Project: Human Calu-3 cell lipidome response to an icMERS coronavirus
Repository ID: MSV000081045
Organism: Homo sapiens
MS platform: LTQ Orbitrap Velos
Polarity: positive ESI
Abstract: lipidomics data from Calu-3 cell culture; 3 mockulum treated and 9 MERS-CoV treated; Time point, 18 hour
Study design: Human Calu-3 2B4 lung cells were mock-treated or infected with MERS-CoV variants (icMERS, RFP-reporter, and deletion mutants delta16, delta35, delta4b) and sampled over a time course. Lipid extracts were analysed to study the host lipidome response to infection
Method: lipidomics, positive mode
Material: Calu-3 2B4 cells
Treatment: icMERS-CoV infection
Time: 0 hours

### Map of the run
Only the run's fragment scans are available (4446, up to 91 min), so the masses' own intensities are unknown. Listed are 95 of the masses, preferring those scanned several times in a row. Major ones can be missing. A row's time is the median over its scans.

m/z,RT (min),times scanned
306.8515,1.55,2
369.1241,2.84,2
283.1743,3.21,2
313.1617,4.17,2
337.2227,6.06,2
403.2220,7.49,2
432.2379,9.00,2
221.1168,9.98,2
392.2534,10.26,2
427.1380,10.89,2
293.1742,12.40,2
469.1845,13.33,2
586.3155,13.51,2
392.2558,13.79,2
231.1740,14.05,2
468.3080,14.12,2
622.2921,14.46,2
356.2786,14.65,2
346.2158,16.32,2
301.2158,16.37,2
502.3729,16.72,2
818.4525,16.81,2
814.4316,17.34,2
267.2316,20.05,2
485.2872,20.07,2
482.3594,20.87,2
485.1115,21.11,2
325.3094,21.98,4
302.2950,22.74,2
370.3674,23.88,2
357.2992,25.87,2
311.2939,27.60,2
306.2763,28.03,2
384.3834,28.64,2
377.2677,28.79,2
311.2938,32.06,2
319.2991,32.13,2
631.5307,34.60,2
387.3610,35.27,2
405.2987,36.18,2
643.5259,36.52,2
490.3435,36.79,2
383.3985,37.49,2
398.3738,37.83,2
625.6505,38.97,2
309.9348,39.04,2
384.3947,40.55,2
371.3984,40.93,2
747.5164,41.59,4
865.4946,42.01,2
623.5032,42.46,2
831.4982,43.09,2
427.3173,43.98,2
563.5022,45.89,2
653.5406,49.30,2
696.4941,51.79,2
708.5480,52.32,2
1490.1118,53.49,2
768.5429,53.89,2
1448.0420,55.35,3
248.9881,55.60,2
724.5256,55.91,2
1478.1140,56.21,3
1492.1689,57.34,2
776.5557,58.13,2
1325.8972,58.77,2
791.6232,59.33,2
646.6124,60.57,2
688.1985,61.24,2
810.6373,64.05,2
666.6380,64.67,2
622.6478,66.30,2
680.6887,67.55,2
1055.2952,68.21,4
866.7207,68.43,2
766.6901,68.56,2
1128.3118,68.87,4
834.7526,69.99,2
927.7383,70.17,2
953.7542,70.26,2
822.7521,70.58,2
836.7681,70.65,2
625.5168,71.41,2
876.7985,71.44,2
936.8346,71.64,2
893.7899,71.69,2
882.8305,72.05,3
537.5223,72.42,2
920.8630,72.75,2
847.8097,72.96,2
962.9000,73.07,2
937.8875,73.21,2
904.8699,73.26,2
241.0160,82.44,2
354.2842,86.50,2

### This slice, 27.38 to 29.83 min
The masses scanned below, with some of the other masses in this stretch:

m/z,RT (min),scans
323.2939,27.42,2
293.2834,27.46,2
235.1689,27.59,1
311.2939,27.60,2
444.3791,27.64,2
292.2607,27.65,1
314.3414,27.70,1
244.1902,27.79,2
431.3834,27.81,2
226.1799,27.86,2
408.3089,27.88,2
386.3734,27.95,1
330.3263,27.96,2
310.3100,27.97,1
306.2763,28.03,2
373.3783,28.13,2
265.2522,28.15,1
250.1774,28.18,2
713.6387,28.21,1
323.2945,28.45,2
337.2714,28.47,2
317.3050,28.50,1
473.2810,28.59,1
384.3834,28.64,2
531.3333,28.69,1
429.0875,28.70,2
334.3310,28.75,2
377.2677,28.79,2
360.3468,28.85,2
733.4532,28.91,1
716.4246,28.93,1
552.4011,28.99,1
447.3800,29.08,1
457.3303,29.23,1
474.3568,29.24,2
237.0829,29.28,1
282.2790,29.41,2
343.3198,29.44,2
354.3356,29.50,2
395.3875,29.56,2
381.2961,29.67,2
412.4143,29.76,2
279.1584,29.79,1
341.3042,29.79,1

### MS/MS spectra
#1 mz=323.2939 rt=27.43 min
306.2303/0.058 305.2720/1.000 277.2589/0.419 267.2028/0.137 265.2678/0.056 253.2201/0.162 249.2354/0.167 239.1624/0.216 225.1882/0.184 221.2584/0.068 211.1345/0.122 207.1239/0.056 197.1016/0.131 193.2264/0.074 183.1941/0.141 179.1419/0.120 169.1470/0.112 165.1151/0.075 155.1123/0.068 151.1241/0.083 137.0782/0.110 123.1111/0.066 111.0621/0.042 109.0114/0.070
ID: Composition C21H39O2+; not identified further. This scan alone may not settle the call. Much of the strong signal is not assigned to this ion.

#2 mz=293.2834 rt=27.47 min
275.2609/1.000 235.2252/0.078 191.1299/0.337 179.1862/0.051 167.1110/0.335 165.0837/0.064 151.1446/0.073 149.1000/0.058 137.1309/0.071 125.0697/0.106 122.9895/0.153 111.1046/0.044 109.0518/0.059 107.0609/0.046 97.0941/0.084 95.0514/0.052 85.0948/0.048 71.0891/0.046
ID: Composition C20H37O+; not identified further. This scan alone may not settle the call. Much of the strong signal is not assigned to this ion.

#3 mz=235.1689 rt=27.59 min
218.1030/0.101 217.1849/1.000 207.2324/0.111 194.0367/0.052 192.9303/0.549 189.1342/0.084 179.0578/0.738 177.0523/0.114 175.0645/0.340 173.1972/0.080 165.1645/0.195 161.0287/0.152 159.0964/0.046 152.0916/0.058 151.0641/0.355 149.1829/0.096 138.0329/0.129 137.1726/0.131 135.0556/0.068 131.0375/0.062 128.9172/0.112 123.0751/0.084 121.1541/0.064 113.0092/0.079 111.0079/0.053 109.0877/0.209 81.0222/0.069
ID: Best ion formula, uncertain: C15H23O2+. Much of the strong signal is not assigned to this ion.

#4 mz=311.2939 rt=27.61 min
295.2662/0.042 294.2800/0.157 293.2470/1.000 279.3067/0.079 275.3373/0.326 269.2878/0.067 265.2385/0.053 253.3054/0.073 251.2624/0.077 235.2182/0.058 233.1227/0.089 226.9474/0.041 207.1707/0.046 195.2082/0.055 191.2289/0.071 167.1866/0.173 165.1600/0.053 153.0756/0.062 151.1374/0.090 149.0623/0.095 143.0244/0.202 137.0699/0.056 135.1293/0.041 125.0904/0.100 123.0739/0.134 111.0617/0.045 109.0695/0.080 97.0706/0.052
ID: Best ion formula, uncertain: C20H39O2+. Much of the strong signal is not assigned to this ion.

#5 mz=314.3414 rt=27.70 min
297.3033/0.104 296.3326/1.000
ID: Composition C20H44NO+; not identified further.

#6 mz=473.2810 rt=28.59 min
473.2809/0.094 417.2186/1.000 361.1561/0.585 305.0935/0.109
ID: Ion C28H42O4P+, likely [M+H]+ of C28H41O4P; structure open. (p = 0.92). Likely class: Organic phosphoric acids and derivatives.
Structure candidates for C28H41O4P [M+H]+, most likely first: 49% CC(C)(C)c1cc2c(c(C(C)(C)C)c1)OP(=O)(O)Oc1c-2cc(C(C)(C)C)cc1C(C)(C)C; 3% CCCc1cc2c(c(C(C)(C)C)c1)OP(=O)(O)Oc1c(cc(CCC)cc1C(C)(C)C)CC2; 48% none of these
Peak formulas, by exact mass: m/z 305.0935 C16H18O4P+ (C12H24 lost); m/z 361.1561 C20H26O4P+ (C8H16 lost); m/z 417.2186 C24H34O4P+ (C4H8 lost); m/z 473.2809 C28H42O4P+ precursor

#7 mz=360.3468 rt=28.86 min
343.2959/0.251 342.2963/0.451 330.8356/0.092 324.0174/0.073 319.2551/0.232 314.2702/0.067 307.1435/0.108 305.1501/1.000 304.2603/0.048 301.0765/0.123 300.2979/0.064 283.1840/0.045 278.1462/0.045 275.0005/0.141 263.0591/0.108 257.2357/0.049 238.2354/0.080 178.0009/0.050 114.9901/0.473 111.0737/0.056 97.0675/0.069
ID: Best ion formula, uncertain: C21H46NO3+. This scan alone may not settle the call.

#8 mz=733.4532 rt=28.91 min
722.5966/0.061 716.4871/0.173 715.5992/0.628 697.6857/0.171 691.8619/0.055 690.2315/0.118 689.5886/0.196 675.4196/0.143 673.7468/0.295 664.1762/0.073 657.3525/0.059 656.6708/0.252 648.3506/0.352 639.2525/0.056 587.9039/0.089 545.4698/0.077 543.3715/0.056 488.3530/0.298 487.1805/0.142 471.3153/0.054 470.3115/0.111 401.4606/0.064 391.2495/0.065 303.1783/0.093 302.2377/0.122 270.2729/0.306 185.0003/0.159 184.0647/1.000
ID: Best ion formula, uncertain: C41H65O11+. This scan alone may not settle the call. Much of the strong signal is not assigned to this ion.

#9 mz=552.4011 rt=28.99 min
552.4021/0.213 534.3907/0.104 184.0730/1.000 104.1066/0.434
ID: lysophosphatidylcholine; LPC 20:0; C28H58NO7P; [M+H]+.
Peak formulas, by exact mass: m/z 104.1066 C5H14NO+; m/z 184.0730 C5H15NO4P+; m/z 534.3907 C28H57NO6P+ (H2O lost); m/z 552.4021 C28H59NO7P+ precursor

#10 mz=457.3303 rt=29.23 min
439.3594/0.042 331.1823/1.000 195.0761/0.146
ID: Best ion formula, uncertain: C29H45O4+. This scan alone may not settle the call. Much of the strong signal is not assigned to this ion.

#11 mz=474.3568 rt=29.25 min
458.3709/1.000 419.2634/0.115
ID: Best ion formula, uncertain: C29H48NO4+. This scan alone may not settle the call. Much of the strong signal is not assigned to this ion.

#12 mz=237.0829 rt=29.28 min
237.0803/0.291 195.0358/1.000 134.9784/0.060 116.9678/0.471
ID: Likely inorganic or metal-containing ion. (p = 0.93)

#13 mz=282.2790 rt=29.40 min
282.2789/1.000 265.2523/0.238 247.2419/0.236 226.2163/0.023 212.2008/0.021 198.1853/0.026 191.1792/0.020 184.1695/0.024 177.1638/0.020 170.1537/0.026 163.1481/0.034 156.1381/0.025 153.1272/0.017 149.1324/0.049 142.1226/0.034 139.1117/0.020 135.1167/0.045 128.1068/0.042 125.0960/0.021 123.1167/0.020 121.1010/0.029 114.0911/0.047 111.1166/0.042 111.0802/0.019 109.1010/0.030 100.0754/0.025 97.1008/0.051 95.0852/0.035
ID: Tentatively the lipid FA 18:1 amide (C18H35NO, [M+H]+). (p = 0.57).
Peak formulas, by exact mass: m/z 95.0852 C7H11+ (C11H25NO lost); m/z 97.1008 C7H13+ (C11H23NO lost); m/z 100.0754 C5H10NO+ (C13H26 lost); m/z 109.1010 C8H13+ (C10H23NO lost); m/z 111.0802 C7H11O+ (C11H25N lost); m/z 111.1166 C8H15+ (C10H21NO lost); m/z 114.0911 C6H12NO+ (C12H24 lost); m/z 121.1010 C9H13+; m/z 123.1167 C9H15+ (C9H21NO lost); m/z 125.0960 C8H13O+ (C10H23N lost); m/z 128.1068 C7H14NO+ (C11H22 lost); m/z 135.1167 C10H15+; m/z 139.1117 C9H15O+ (C9H21N lost); m/z 142.1226 C8H16NO+ (C10H20 lost); m/z 149.1324 C11H17+; m/z 153.1272 C10H17O+ (C8H19N lost); m/z 156.1381 C9H18NO+ (C9H18 lost); m/z 170.1537 C10H20NO+ (C8H16 lost); m/z 184.1695 C11H22NO+ (C7H14 lost); m/z 198.1853 C12H24NO+ (C6H12 lost); m/z 212.2008 C13H26NO+ (C5H10 lost); m/z 226.2163 C14H28NO+ (C4H8 lost); m/z 247.2419 C18H31+ (H2O + NH3 lost); m/z 265.2523 C18H33O+ (NH3 lost); m/z 282.2789 C18H36NO+ precursor

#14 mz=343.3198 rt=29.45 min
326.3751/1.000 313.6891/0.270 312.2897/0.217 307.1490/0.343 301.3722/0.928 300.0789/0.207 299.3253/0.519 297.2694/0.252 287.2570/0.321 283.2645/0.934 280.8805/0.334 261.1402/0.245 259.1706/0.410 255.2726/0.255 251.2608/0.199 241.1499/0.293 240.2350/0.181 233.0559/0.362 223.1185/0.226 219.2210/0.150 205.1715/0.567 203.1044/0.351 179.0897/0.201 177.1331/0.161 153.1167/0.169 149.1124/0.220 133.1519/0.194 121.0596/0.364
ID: Best ion formula, uncertain: C21H43O3+.

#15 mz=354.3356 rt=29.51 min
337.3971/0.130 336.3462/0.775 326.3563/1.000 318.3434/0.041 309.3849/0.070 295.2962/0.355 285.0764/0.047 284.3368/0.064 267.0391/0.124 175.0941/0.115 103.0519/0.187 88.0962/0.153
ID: Best ion formula, uncertain: C22H44NO2+. Much of the strong signal is not assigned to this ion.

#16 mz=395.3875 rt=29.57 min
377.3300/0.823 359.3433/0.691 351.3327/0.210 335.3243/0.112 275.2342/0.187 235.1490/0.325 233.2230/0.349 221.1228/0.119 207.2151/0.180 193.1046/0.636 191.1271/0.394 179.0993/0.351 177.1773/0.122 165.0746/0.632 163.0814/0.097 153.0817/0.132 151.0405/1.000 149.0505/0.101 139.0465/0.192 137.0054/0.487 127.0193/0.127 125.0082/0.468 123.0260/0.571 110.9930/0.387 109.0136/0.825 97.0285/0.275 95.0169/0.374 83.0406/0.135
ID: Composition C26H51O2+; not identified further. This scan alone may not settle the call. Much of the strong signal is not assigned to this ion.

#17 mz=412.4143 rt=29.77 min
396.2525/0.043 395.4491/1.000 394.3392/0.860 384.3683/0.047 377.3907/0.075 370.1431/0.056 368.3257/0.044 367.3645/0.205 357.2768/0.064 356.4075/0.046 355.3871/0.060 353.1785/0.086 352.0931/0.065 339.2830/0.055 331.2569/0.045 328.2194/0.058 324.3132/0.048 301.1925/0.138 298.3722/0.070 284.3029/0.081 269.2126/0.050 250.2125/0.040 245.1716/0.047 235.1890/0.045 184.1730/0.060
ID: Best ion formula, uncertain: C26H54NO2+. This scan alone may not settle the call. Much of the strong signal is not assigned to this ion.

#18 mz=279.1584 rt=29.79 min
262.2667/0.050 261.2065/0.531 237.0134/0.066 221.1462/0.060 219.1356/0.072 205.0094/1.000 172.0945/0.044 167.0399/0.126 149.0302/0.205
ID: Composition C16H23O4+; not identified further. This scan alone may not settle the call. Much of the strong signal is not assigned to this ion.

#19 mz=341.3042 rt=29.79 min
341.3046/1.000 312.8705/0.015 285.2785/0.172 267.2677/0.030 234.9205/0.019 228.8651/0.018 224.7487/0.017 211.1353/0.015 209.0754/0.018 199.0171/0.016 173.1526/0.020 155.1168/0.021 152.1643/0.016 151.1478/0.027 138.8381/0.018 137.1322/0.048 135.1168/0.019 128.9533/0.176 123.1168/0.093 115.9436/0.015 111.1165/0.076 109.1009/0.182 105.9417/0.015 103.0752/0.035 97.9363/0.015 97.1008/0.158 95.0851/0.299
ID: Tentatively the lipid MG 18:0 (C21H42O4, [M+H-H2O]+). (p = 0.54).
Peak formulas, by exact mass: m/z 95.0851 C7H11+; m/z 97.1008 C7H13+; m/z 103.0752 C5H11O2+; m/z 109.1009 C8H13+; m/z 111.1165 C8H15+; m/z 123.1168 C9H15+; m/z 135.1168 C10H15+; m/z 137.1322 C10H17+; m/z 151.1478 C11H19+ (C10H22O3 lost); m/z 173.1526 C10H21O2+ (C11H20O lost); m/z 267.2677 C18H35O+ (C3H6O2 lost); m/z 285.2785 C18H37O2+ (C3H4O lost); m/z 341.3046 C21H41O3+ precursor

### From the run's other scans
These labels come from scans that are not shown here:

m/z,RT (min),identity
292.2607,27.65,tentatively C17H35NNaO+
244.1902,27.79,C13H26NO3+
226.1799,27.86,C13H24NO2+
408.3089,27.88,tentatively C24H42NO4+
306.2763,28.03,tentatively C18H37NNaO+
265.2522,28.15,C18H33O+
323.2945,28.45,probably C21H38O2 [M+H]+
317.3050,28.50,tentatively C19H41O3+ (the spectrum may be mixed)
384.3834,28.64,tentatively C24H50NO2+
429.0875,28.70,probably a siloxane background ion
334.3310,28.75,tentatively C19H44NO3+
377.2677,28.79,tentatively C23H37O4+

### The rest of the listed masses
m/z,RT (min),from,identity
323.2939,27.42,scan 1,probably C21H39O2+ (the spectrum may be mixed)
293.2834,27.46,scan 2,probably C20H37O+ (the spectrum may be mixed)
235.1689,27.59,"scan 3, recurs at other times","tentatively C15H23O2+ (the spectrum may be mixed) (perhaps background, or a peak's tail)"
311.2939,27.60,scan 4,tentatively C20H39O2+ (the spectrum may be mixed)
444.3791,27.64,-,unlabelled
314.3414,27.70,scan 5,probably C20H44NO+
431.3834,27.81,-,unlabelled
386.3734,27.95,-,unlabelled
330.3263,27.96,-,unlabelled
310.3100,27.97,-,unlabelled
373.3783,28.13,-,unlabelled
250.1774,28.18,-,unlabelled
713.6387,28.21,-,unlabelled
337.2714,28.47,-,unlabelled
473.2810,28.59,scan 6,probably C28H41O4P [M+H]+
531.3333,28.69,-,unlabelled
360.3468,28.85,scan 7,tentatively C21H46NO3+
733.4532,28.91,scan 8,tentatively C41H65O11+ (the spectrum may be mixed)
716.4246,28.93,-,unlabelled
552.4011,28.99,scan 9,"LPC 20:0, C28H58NO7P [M+H]+"
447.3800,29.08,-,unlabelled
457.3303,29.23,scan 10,tentatively C29H45O4+ (the spectrum may be mixed)
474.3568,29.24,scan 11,tentatively C29H48NO4+ (the spectrum may be mixed)
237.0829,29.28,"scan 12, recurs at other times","probably an inorganic or metal-containing ion (perhaps background, or a peak's tail)"
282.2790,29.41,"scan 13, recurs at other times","tentatively FA 18:1 amide, C18H35NO [M+H]+, usually a lab contaminant (perhaps background, or a peak's tail)"
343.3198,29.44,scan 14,tentatively C21H43O3+
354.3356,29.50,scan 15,tentatively C22H44NO2+ (the spectrum may be mixed)
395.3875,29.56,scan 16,probably C26H51O2+ (the spectrum may be mixed)
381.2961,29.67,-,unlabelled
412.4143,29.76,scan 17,tentatively C26H54NO2+ (the spectrum may be mixed)
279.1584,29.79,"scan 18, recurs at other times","probably C16H23O4+ (the spectrum may be mixed) (perhaps background, or a peak's tail)"
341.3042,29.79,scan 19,"tentatively MG 18:0, C21H42O4 [M+H-H2O]+"